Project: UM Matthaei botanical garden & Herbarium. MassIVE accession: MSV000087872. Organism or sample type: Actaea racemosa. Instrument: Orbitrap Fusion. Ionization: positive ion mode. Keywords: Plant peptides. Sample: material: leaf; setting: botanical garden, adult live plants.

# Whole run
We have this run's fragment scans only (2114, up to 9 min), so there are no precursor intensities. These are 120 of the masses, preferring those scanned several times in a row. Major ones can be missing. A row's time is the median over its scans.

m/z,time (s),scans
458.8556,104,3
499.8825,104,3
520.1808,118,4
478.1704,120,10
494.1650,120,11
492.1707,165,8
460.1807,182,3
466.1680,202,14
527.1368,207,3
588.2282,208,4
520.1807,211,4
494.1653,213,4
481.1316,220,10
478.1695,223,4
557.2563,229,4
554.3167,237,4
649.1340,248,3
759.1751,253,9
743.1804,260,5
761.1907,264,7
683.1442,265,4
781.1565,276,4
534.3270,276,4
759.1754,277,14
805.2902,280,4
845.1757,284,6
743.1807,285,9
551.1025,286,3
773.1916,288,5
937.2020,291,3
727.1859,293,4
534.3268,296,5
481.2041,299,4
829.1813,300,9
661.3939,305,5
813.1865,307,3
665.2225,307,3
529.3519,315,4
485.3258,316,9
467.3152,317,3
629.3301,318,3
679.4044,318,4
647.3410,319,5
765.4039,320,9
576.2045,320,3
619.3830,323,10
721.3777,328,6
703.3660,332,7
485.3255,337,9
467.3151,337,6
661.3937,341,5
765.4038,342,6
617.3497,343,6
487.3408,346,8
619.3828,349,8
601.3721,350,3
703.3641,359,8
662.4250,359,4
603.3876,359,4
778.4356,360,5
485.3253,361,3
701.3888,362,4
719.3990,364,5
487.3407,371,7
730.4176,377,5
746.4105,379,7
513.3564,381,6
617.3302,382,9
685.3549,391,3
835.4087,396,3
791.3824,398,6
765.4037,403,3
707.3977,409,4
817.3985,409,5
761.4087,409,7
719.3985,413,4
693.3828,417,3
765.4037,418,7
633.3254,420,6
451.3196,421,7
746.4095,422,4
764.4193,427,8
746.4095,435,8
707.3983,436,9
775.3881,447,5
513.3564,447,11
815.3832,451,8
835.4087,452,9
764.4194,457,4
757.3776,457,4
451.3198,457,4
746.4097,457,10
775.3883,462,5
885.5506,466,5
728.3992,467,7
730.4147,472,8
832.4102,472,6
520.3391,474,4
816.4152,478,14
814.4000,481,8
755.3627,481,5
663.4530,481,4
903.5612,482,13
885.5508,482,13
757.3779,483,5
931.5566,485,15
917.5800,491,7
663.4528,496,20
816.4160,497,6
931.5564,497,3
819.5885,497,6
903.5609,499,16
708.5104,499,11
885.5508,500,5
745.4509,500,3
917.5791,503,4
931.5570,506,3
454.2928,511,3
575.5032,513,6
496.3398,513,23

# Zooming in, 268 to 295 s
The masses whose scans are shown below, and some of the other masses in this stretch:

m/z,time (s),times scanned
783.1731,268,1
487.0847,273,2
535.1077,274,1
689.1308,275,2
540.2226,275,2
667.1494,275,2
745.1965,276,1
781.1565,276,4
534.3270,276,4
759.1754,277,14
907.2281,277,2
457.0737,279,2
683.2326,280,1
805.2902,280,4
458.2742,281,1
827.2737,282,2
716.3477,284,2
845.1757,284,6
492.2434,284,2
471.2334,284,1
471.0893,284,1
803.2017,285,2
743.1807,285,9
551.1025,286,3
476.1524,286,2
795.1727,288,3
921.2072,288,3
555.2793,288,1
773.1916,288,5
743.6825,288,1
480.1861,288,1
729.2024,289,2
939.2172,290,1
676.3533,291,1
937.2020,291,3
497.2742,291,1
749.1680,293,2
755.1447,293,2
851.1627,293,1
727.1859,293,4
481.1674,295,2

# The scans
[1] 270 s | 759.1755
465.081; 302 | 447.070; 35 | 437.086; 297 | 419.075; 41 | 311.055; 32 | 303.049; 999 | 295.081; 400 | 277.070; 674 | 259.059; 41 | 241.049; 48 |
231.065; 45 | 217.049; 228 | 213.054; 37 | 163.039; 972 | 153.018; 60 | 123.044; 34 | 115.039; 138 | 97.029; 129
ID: [M+H]+ of C35H34O19; a weak lead is O=C(C=Cc1ccc(O)c(O)c1)OC1C(OCC2OC(Oc3c(-c4ccc(O)c(O)c4)oc4cc(O)cc(O)c4c3=O)C(O)C(O)C2O)OCC(O)C1O or something close to it. Class: Flavonoids.
Peaks: 97.029 = C5H5O2+; 115.039 = C5H7O3+; 153.018 = C7H5O4+; 163.039 = C9H7O3+; 217.049 = C12H9O4+; 231.065 = C13H11O4+; 241.049 = C14H9O4+; 259.059 = C14H11O5+; 277.070 = C14H13O6+; 295.081 = C14H15O7+; 303.049 = C15H11O7+; 419.075 = C23H15O8+; 437.086 = C23H17O9+; 465.081 = C24H17O10+

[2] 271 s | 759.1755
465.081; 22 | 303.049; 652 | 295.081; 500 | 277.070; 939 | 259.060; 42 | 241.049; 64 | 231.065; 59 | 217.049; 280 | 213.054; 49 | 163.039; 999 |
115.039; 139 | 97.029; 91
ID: [M+H]+ of C35H34O19; a weak lead is O=C(C=Cc1ccc(O)c(O)c1)OC1C(OCC2OC(Oc3c(-c4ccc(O)c(O)c4)oc4cc(O)cc(O)c4c3=O)C(O)C(O)C2O)OCC(O)C1O or something close to it. Class: Flavonoids.
Peaks: 97.029 = C5H5O2+; 115.039 = C5H7O3+; 163.039 = C9H7O3+; 213.054 = C13H9O3+; 217.049 = C12H9O4+; 231.065 = C13H11O4+; 241.049 = C14H9O4+; 259.060 = C14H11O5+; 277.070 = C14H13O6+; 295.081 = C14H15O7+; 303.049 = C15H11O7+

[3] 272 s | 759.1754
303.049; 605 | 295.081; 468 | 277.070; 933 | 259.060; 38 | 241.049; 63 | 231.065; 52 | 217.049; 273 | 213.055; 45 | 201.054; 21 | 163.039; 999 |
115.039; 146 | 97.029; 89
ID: [M+H]+ of C35H34O19; a weak lead is O=C(C=Cc1ccc(O)c(O)c1)OC1C(OCC2OC(Oc3c(-c4ccc(O)c(O)c4)oc4cc(O)cc(O)c4c3=O)C(O)C(O)C2O)OCC(O)C1O or something close to it. Class: Flavonoids.
Peaks: 97.029 = C5H5O2+; 115.039 = C5H7O3+; 163.039 = C9H7O3+; 213.055 = C13H9O3+; 217.049 = C12H9O4+; 231.065 = C13H11O4+; 241.049 = C14H9O4+; 277.070 = C14H13O6+; 295.081 = C14H15O7+; 303.049 = C15H11O7+

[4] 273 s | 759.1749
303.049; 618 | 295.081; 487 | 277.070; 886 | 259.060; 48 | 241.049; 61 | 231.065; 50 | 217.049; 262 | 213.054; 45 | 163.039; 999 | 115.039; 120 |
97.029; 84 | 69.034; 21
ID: [M+H]+ of C35H34O19; a weak lead is O=C(C=Cc1ccc(O)c(O)c1)OC1C(OCC2OC(Oc3c(-c4ccc(O)c(O)c4)oc4cc(O)cc(O)c4c3=O)C(O)C(O)C2O)OCC(O)C1O or something close to it. Class: Flavonoids.
Peaks: 97.029 = C5H5O2+; 115.039 = C5H7O3+; 163.039 = C9H7O3+; 213.054 = C13H9O3+; 217.049 = C12H9O4+; 231.065 = C13H11O4+; 241.049 = C14H9O4+; 259.060 = C14H11O5+; 277.070 = C14H13O6+; 295.081 = C14H15O7+; 303.049 = C15H11O7+

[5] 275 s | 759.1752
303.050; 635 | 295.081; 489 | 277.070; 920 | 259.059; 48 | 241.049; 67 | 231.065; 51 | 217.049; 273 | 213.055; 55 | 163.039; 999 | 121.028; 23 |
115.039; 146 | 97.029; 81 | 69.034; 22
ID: [M+H]+ of C35H34O19; a weak lead is O=C(C=Cc1ccc(O)c(O)c1)OC1C(OCC2OC(Oc3c(-c4ccc(O)c(O)c4)oc4cc(O)cc(O)c4c3=O)C(O)C(O)C2O)OCC(O)C1O or something close to it. Class: Flavonoids.
Peaks: 97.029 = C5H5O2+; 115.039 = C5H7O3+; 163.039 = C9H7O3+; 213.055 = C13H9O3+; 217.049 = C12H9O4+; 231.065 = C13H11O4+; 241.049 = C14H9O4+; 259.059 = C14H11O5+; 277.070 = C14H13O6+; 295.081 = C14H15O7+; 303.050 = C15H11O7+

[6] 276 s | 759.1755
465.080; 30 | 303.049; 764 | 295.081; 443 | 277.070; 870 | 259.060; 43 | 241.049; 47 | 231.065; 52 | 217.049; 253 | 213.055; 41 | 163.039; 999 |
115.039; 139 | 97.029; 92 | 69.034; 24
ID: [M+H]+ of C35H34O19; a weak lead is O=C(C=Cc1ccc(O)c(O)c1)OC1C(OCC2OC(Oc3c(-c4ccc(O)c(O)c4)oc4cc(O)cc(O)c4c3=O)C(O)C(O)C2O)OCC(O)C1O or something close to it. Class: Flavonoids.
Peaks: 97.029 = C5H5O2+; 115.039 = C5H7O3+; 163.039 = C9H7O3+; 213.055 = C13H9O3+; 217.049 = C12H9O4+; 231.065 = C13H11O4+; 241.049 = C14H9O4+; 259.060 = C14H11O5+; 277.070 = C14H13O6+; 295.081 = C14H15O7+; 303.049 = C15H11O7+

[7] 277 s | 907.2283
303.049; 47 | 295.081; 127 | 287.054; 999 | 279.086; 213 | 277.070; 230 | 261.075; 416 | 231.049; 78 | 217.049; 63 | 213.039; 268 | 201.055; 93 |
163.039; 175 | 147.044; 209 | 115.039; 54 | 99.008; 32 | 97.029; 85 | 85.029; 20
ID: Ion formula probably C44H43O21+.
Peaks: 97.029 = C5H5O2+; 115.039 = C5H7O3+; 147.044 = C9H7O2+; 163.039 = C9H7O3+; 201.055 = C12H9O3+; 213.039 = C9H9O6+; 217.049 = C12H9O4+; 261.075 = C14H13O5+; 277.070 = C14H13O6+; 279.086 = C14H15O6+; 287.054 = C15H11O6+; 295.081 = C14H15O7+; 303.049 = C15H11O7+

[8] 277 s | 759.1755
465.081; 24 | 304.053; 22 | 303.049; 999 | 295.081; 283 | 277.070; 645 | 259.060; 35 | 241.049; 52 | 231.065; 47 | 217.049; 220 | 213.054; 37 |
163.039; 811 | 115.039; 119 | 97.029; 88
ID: [M+H]+ of C35H34O19; a weak lead is O=C(C=Cc1ccc(O)c(O)c1)OC1C(OCC2OC(Oc3c(-c4ccc(O)c(O)c4)oc4cc(O)cc(O)c4c3=O)C(O)C(O)C2O)OCC(O)C1O or something close to it. Class: Flavonoids.
Peaks: 97.029 = C5H5O2+; 115.039 = C5H7O3+; 163.039 = C9H7O3+; 217.049 = C12H9O4+; 231.065 = C13H11O4+; 241.049 = C14H9O4+; 277.070 = C14H13O6+; 295.081 = C14H15O7+; 303.049 = C15H11O7+

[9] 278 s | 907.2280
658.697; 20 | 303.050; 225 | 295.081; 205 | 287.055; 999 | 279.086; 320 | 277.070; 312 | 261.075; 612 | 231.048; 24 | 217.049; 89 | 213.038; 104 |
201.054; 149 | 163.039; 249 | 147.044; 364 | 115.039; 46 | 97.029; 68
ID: Ion formula probably C44H43O21+.
Peaks: 97.029 = C5H5O2+; 115.039 = C5H7O3+; 147.044 = C9H7O2+; 163.039 = C9H7O3+; 201.054 = C12H9O3+; 217.049 = C12H9O4+; 261.075 = C14H13O5+; 277.070 = C14H13O6+; 279.086 = C14H15O6+; 287.055 = C15H11O6+; 295.081 = C14H15O7+; 303.050 = C15H11O7+

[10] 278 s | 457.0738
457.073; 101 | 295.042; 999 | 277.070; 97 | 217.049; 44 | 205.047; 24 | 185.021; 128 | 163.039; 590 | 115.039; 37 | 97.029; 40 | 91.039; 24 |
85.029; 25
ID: Likely Fukinolic acid, O=C(C=Cc1ccc(O)c(O)c1)OC(C(=O)O)C(O)(Cc1ccc(O)c(O)c1)C(=O)O or a close isomer (C20H18O11, [M+Na]+). Class: Cinnamic acids and derivatives.
Ranked candidates for C20H18O11 [M+Na]+: Fukinolic acid, O=C(C=Cc1ccc(O)c(O)c1)OC(C(=O)O)C(O)(Cc1ccc(O)c(O)c1)C(=O)O 0.46; none of these 0.54
Peaks: 163.039 = C9H7O3+; 185.021 = C9H6NaO3+; 217.049 = C12H9O4+; 277.070 = C14H13O6+; 295.042 = C11H12NaO8+; 457.073 = precursor

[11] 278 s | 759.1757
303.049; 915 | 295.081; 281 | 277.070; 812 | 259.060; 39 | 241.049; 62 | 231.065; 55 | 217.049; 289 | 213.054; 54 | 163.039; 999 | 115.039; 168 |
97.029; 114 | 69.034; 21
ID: [M+H]+ of C35H34O19; a weak lead is O=C(C=Cc1ccc(O)c(O)c1)OC1C(OCC2OC(Oc3c(-c4ccc(O)c(O)c4)oc4cc(O)cc(O)c4c3=O)C(O)C(O)C2O)OCC(O)C1O or something close to it. Class: Flavonoids.
Peaks: 97.029 = C5H5O2+; 115.039 = C5H7O3+; 163.039 = C9H7O3+; 213.054 = C13H9O3+; 217.049 = C12H9O4+; 231.065 = C13H11O4+; 241.049 = C14H9O4+; 277.070 = C14H13O6+; 295.081 = C14H15O7+; 303.049 = C15H11O7+

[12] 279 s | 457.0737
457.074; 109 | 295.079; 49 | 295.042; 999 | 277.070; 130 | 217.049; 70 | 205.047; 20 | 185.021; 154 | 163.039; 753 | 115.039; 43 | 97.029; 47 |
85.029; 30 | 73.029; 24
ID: Likely Fukinolic acid, O=C(C=Cc1ccc(O)c(O)c1)OC(C(=O)O)C(O)(Cc1ccc(O)c(O)c1)C(=O)O or a close isomer (C20H18O11, [M+Na]+). Class: Cinnamic acids and derivatives.
Ranked candidates for C20H18O11 [M+Na]+: Fukinolic acid, O=C(C=Cc1ccc(O)c(O)c1)OC(C(=O)O)C(O)(Cc1ccc(O)c(O)c1)C(=O)O 0.46; none of these 0.54
Peaks: 97.029 = C5H5O2+; 115.039 = C5H7O3+; 163.039 = C9H7O3+; 185.021 = C9H6NaO3+; 217.049 = C12H9O4+; 277.070 = C14H13O6+; 295.042 = C11H12NaO8+; 457.074 = precursor

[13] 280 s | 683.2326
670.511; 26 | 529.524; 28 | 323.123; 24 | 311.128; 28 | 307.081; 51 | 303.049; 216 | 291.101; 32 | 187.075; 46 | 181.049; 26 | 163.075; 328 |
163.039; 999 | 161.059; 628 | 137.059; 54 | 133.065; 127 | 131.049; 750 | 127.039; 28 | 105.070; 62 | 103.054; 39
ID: Ion formula C35H39O14+; adduct and structure open.
Peaks: 105.070 = C8H9+; 131.049 = C9H7O+; 133.065 = C9H9O+; 137.059 = C8H9O2+; 161.059 = C10H9O2+; 163.039 = C9H7O3+; 163.075 = C10H11O2+; 187.075 = C12H11O2+; 303.049 = C15H11O7+; 307.081 = C15H15O7+

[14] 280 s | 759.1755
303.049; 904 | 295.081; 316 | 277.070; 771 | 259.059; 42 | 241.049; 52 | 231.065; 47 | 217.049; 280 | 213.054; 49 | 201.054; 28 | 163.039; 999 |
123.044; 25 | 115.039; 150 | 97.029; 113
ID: [M+H]+ of C35H34O19; a weak lead is O=C(C=Cc1ccc(O)c(O)c1)OC1C(OCC2OC(Oc3c(-c4ccc(O)c(O)c4)oc4cc(O)cc(O)c4c3=O)C(O)C(O)C2O)OCC(O)C1O or something close to it. Class: Flavonoids.
Peaks: 97.029 = C5H5O2+; 115.039 = C5H7O3+; 163.039 = C9H7O3+; 213.054 = C13H9O3+; 217.049 = C12H9O4+; 231.065 = C13H11O4+; 241.049 = C14H9O4+; 259.059 = C14H11O5+; 277.070 = C14H13O6+; 295.081 = C14H15O7+; 303.049 = C15H11O7+

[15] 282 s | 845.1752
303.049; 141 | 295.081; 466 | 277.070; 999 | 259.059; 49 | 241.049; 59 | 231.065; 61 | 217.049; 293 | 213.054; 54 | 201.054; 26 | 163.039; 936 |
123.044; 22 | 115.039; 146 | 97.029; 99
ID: Ion formula C38H37O22+; adduct and structure open. Class: Flavonoids.
Peaks: 97.029 = C5H5O2+; 115.039 = C5H7O3+; 163.039 = C9H7O3+; 213.054 = C13H9O3+; 217.049 = C12H9O4+; 231.065 = C13H11O4+; 241.049 = C14H9O4+; 259.059 = C14H11O5+; 277.070 = C14H13O6+; 295.081 = C14H15O7+; 303.049 = C15H11O7+

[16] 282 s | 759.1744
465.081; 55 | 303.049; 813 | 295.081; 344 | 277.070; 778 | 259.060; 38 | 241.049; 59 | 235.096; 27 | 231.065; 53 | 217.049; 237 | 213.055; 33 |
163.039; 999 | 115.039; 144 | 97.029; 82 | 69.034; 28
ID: [M+H]+ of C35H34O19; a weak lead is O=C(C=Cc1ccc(O)c(O)c1)OC1C(OCC2OC(Oc3c(-c4ccc(O)c(O)c4)oc4cc(O)cc(O)c4c3=O)C(O)C(O)C2O)OCC(O)C1O or something close to it. Class: Flavonoids.
Peaks: 97.029 = C5H5O2+; 115.039 = C5H7O3+; 163.039 = C9H7O3+; 217.049 = C12H9O4+; 231.065 = C13H11O4+; 241.049 = C14H9O4+; 277.070 = C14H13O6+; 295.081 = C14H15O7+; 303.049 = C15H11O7+; 465.081 = C24H17O10+

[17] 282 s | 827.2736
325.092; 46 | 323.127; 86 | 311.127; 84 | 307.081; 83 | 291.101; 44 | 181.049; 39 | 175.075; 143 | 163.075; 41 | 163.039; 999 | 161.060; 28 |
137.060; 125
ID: Ion formula C39H48NaO18+; adduct and structure open. Class: Lignan glycosides. Another ion of the same compound would help confirm this.
Peaks: 137.060 = C8H9O2+; 163.039 = C9H7O3+; 163.075 = C10H11O2+; 175.075 = C11H11O2+; 323.127 = C20H19O4+; 325.092 = C15H17O8+

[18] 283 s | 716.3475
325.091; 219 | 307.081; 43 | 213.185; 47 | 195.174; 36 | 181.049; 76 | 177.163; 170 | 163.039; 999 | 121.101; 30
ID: Ion formula probably C32H55NNaO15+. Another ion of the same compound would help confirm this.
Peaks: 163.039 = C9H7O3+; 177.163 = C13H21+; 181.049 = C9H9O4+; 213.185 = C13H25O2+

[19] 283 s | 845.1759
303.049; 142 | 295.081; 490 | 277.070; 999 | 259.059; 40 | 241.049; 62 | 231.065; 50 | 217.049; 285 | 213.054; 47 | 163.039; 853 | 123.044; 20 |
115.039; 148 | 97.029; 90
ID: Ion formula C38H37O22+; adduct and structure open. Class: Flavonoids.
Peaks: 97.029 = C5H5O2+; 115.039 = C5H7O3+; 163.039 = C9H7O3+; 213.054 = C13H9O3+; 217.049 = C12H9O4+; 231.065 = C13H11O4+; 241.049 = C14H9O4+; 259.059 = C14H11O5+; 277.070 = C14H13O6+; 295.081 = C14H15O7+; 303.049 = C15H11O7+

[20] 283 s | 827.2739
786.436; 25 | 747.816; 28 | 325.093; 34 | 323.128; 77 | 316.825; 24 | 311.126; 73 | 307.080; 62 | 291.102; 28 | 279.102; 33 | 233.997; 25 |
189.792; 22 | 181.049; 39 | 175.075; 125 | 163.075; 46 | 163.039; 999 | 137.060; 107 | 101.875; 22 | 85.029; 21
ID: Ion formula C39H48NaO18+; adduct and structure open. Class: Lignan glycosides. Another ion of the same compound would help confirm this.
Peaks: 137.060 = C8H9O2+; 163.039 = C9H7O3+; 163.075 = C10H11O2+; 175.075 = C11H11O2+; 311.126 = C17H20NaO4+; 323.128 = C20H19O4+

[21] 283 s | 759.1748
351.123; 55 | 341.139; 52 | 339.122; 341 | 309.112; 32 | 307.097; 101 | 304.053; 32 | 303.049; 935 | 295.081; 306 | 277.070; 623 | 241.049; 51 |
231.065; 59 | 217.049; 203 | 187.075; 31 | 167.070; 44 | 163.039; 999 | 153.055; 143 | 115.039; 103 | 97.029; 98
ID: [M+H]+ of C35H34O19; a weak lead is O=C(C=Cc1ccc(O)c(O)c1)OC1C(OCC2OC(Oc3c(-c4ccc(O)c(O)c4)oc4cc(O)cc(O)c4c3=O)C(O)C(O)C2O)OCC(O)C1O or something close to it. Class: Flavonoids.
Peaks: 97.029 = C5H5O2+; 115.039 = C5H7O3+; 153.055 = C8H9O3+; 163.039 = C9H7O3+; 167.070 = C9H11O3+; 217.049 = C12H9O4+; 231.065 = C13H11O4+; 241.049 = C14H9O4+; 277.070 = C14H13O6+; 295.081 = C14H15O7+; 303.049 = C15H11O7+; 307.097 = C19H15O4+; 339.122 = C20H19O5+; 341.139 = C20H21O5+; 351.123 = C21H19O5+

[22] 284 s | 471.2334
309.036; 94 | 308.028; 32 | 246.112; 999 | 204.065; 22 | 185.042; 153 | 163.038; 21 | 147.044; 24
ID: Ion formula probably C25H36NaO7+. Another ion of the same compound would help confirm this.

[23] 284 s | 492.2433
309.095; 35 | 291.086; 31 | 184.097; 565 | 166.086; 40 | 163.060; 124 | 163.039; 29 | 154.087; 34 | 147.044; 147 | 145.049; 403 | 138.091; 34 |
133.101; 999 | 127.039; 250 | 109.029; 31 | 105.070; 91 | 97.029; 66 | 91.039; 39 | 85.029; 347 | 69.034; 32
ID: Ion formula C22H38NO11+; adduct and structure open.
Peaks: 85.029 = C4H5O2+; 97.029 = C5H5O2+; 105.070 = C8H9+; 127.039 = C6H7O3+; 133.101 = C10H13+; 145.049 = C6H9O4+; 147.044 = C9H7O2+; 163.060 = C6H11O5+; 184.097 = C9H14NO3+

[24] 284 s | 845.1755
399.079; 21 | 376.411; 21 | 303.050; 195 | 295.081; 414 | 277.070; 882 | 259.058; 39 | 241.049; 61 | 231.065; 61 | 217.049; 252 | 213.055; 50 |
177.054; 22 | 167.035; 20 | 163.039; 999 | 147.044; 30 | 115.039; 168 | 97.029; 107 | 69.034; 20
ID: Ion formula C38H37O22+; adduct and structure open. Class: Flavonoids.
Peaks: 97.029 = C5H5O2+; 115.039 = C5H7O3+; 163.039 = C9H7O3+; 213.055 = C13H9O3+; 217.049 = C12H9O4+; 231.065 = C13H11O4+; 241.049 = C14H9O4+; 277.070 = C14H13O6+; 295.081 = C14H15O7+; 303.050 = C15H11O7+

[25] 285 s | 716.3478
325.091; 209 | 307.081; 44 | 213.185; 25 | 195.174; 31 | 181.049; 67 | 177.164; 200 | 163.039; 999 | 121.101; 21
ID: Ion formula probably C32H55NNaO15+. Another ion of the same compound would help confirm this.
Peaks: 163.039 = C9H7O3+; 177.164 = C13H21+; 181.049 = C9H9O4+

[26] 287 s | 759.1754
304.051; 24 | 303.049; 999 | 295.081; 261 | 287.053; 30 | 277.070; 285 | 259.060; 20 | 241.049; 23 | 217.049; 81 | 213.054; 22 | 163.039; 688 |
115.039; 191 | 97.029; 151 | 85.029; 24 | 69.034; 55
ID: [M+H]+ of C35H34O19; a weak lead is O=C(C=Cc1ccc(O)c(O)c1)OC1C(OCC2OC(Oc3c(-c4ccc(O)c(O)c4)oc4cc(O)cc(O)c4c3=O)C(O)C(O)C2O)OCC(O)C1O or something close to it. Class: Flavonoids.
Peaks: 69.034 = C4H5O+; 97.029 = C5H5O2+; 115.039 = C5H7O3+; 163.039 = C9H7O3+; 217.049 = C12H9O4+; 277.070 = C14H13O6+; 295.081 = C14H15O7+; 303.049 = C15H11O7+

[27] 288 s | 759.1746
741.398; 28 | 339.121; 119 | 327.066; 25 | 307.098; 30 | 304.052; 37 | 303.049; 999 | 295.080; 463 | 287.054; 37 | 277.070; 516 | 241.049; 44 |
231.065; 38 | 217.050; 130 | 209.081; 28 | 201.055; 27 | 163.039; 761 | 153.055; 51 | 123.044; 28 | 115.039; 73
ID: [M+H]+ of C35H34O19; a weak lead is O=C(C=Cc1ccc(O)c(O)c1)OC1C(OCC2OC(Oc3c(-c4ccc(O)c(O)c4)oc4cc(O)cc(O)c4c3=O)C(O)C(O)C2O)OCC(O)C1O or something close to it. Class: Flavonoids.
Peaks: 115.039 = C5H7O3+; 153.055 = C8H9O3+; 163.039 = C9H7O3+; 217.050 = C12H9O4+; 241.049 = C14H9O4+; 277.070 = C14H13O6+; 295.080 = C14H15O7+; 303.049 = C15H11O7+

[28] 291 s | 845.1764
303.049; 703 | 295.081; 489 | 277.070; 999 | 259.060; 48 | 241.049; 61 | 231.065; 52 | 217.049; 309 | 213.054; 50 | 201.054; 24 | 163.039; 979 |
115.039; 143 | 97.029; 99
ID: Ion formula C38H37O22+; adduct and structure open. Class: Flavonoids.
Peaks: 97.029 = C5H5O2+; 115.039 = C5H7O3+; 163.039 = C9H7O3+; 213.054 = C13H9O3+; 217.049 = C12H9O4+; 231.065 = C13H11O4+; 241.049 = C14H9O4+; 259.060 = C14H11O5+; 277.070 = C14H13O6+; 295.081 = C14H15O7+; 303.049 = C15H11O7+

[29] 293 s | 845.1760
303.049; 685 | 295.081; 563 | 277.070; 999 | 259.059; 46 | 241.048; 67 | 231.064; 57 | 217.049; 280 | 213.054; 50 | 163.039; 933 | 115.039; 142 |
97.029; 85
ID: Ion formula C38H37O22+; adduct and structure open. Class: Flavonoids.
Peaks: 97.029 = C5H5O2+; 115.039 = C5H7O3+; 163.039 = C9H7O3+; 213.054 = C13H9O3+; 217.049 = C12H9O4+; 231.064 = C13H11O4+; 277.070 = C14H13O6+; 295.081 = C14H15O7+; 303.049 = C15H11O7+

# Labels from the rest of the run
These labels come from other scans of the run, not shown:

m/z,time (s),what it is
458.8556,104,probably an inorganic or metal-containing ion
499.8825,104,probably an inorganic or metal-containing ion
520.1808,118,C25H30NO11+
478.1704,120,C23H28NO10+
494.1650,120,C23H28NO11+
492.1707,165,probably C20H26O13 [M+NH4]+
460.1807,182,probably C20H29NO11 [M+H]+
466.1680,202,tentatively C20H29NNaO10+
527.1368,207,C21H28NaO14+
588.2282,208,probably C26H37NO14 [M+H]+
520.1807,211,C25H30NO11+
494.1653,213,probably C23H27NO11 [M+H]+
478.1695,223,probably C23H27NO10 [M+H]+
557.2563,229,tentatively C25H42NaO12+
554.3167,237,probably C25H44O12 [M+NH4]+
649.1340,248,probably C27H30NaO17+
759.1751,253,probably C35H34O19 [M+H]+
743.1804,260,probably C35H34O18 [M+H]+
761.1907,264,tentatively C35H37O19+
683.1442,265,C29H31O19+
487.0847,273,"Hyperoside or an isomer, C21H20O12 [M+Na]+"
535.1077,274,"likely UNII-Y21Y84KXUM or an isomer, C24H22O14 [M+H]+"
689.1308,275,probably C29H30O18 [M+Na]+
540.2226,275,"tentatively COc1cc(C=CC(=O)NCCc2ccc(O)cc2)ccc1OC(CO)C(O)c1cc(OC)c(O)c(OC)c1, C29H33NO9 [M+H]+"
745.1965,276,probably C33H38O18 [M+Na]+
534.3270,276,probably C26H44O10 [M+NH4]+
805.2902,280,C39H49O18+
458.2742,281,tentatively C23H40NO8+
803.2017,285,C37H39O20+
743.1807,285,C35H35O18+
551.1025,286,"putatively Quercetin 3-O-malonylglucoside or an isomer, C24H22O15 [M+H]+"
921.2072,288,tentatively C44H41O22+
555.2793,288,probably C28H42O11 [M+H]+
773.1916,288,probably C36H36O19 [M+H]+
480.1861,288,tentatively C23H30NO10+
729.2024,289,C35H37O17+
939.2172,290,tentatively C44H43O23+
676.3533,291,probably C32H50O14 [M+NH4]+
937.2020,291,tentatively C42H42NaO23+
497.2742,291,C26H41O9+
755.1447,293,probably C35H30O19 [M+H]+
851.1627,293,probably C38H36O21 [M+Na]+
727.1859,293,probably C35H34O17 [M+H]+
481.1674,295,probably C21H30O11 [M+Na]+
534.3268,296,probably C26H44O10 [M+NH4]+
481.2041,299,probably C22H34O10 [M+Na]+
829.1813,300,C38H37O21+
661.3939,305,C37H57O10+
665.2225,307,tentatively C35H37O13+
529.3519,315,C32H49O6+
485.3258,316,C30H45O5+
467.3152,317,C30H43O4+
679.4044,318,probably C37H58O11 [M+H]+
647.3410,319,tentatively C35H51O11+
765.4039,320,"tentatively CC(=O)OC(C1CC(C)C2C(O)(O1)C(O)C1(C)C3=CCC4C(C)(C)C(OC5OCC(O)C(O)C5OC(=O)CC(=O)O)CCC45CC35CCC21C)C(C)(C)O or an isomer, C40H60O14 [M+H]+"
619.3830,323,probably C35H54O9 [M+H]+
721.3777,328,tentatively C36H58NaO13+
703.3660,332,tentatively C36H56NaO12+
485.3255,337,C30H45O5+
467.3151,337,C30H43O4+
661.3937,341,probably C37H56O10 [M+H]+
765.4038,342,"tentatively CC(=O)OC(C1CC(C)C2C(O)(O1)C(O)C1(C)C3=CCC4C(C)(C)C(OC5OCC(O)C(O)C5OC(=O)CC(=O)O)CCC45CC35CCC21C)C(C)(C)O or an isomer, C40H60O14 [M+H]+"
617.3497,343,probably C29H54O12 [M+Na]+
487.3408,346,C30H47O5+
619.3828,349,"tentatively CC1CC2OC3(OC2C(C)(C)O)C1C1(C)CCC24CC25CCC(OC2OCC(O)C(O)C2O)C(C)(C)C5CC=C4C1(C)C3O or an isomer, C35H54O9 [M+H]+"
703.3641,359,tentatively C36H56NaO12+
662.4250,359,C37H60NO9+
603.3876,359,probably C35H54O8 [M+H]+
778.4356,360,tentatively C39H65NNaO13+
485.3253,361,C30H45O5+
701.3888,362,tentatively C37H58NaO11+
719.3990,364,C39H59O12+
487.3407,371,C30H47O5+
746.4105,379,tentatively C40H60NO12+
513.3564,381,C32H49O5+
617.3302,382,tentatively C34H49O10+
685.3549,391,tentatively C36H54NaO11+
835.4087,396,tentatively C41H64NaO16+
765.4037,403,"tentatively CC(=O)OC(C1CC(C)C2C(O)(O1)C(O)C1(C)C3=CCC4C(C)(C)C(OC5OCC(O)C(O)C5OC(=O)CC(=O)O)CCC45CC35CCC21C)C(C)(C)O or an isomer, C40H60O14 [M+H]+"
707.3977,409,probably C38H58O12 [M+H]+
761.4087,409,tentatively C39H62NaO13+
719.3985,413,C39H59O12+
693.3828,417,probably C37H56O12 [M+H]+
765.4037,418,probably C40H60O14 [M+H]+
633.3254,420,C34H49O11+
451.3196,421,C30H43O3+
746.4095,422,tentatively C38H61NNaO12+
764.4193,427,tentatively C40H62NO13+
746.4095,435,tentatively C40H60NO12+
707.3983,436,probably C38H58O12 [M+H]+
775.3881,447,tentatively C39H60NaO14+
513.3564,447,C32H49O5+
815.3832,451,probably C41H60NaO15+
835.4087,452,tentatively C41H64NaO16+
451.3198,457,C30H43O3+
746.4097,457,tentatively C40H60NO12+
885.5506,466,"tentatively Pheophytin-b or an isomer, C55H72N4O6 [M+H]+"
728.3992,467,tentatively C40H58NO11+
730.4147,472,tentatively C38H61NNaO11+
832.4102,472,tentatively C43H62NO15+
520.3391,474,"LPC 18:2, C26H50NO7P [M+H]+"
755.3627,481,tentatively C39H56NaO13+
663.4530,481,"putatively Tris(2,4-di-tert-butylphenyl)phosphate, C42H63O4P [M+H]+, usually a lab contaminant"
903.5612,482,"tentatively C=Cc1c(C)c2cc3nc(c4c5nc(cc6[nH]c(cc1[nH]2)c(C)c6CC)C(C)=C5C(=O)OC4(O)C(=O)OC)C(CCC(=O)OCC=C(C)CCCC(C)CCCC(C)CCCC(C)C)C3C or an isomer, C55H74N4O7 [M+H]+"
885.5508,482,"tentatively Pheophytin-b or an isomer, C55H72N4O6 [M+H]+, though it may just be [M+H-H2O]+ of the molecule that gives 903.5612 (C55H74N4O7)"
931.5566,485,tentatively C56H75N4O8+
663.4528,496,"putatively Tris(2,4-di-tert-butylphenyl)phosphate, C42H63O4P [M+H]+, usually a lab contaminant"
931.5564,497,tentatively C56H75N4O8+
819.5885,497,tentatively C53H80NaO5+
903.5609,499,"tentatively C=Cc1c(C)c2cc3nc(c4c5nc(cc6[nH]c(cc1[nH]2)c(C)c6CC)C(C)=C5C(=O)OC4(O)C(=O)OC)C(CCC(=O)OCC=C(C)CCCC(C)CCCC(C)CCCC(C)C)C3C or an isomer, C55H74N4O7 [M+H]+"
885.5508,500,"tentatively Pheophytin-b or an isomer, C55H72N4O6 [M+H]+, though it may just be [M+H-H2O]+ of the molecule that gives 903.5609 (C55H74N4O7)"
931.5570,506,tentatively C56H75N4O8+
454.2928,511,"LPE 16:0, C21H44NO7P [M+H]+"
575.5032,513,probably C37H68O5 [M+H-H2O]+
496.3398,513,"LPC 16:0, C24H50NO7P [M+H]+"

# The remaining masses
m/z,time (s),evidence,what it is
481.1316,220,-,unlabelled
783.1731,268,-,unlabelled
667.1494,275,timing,probably [M+H]+ of the molecule that gives 689.1308 (C29H30O18)
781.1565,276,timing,probably [M+Na]+ of the molecule that gives 759.1754 (C35H34O19)
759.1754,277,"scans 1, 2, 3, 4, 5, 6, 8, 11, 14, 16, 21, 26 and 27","tentatively O=C(C=Cc1ccc(O)c(O)c1)OC1C(OCC2OC(Oc3c(-c4ccc(O)c(O)c4)oc4cc(O)cc(O)c4c3=O)C(O)C(O)C2O)OCC(O)C1O or an isomer, C35H34O19 [M+H]+"
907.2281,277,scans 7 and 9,tentatively C44H43O21+
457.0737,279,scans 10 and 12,"likely Fukinolic acid or an isomer, C20H18O11 [M+Na]+"
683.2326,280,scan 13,C35H39O14+
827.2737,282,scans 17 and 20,probably C39H48NaO18+
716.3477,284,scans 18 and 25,tentatively C32H55NNaO15+
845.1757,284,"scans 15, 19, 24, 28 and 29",C38H37O22+
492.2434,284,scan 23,C22H38NO11+
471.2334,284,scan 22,tentatively C25H36NaO7+
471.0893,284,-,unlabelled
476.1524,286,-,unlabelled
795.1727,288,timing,probably [M+Na]+ of the molecule that gives 773.1916 (C36H36O19)
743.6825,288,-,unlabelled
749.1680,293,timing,probably [M+Na]+ of the molecule that gives 727.1859 (C35H34O17)
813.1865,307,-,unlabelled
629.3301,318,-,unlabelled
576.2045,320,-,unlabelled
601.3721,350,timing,probably [M+H-H2O]+ of the molecule that gives 619.3828 (C35H54O9)
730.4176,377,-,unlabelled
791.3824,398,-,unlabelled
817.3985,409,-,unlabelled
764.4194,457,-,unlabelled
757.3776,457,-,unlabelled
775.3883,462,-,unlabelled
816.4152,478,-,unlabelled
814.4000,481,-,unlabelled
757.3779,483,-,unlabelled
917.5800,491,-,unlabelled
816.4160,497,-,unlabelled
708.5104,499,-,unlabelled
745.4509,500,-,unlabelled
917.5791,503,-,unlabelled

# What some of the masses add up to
- At 275 s, 2 masses probably come from one molecule, C29H30O18: 689.1308 [M+Na]+ and 667.1494 [M+H]+.
- At 277 s, 2 masses probably come from one molecule, tentatively O=C(C=Cc1ccc(O)c(O)c1)OC1C(OCC2OC(Oc3c(-c4ccc(O)c(O)c4)oc4cc(O)cc(O)c4c3=O)C(O)C(O)C2O)OCC(O)C1O or an isomer (C35H34O19): 759.1754 [M+H]+ and 781.1565 [M+Na]+.
- At 288 s, 2 masses probably come from one molecule, C36H36O19: 773.1916 [M+H]+ and 795.1727 [M+Na]+.
- At 293 s, 2 masses probably come from one molecule, C35H34O17: 727.1859 [M+H]+ and 749.1680 [M+Na]+.
- At 349 s, 2 masses probably come from one molecule, tentatively CC1CC2OC3(OC2C(C)(C)O)C1C1(C)CCC24CC25CCC(OC2OCC(O)C(O)C2O)C(C)(C)C5CC=C4C1(C)C3O or an isomer (C35H54O9): 619.3828 [M+H]+ and 601.3721 [M+H-H2O]+.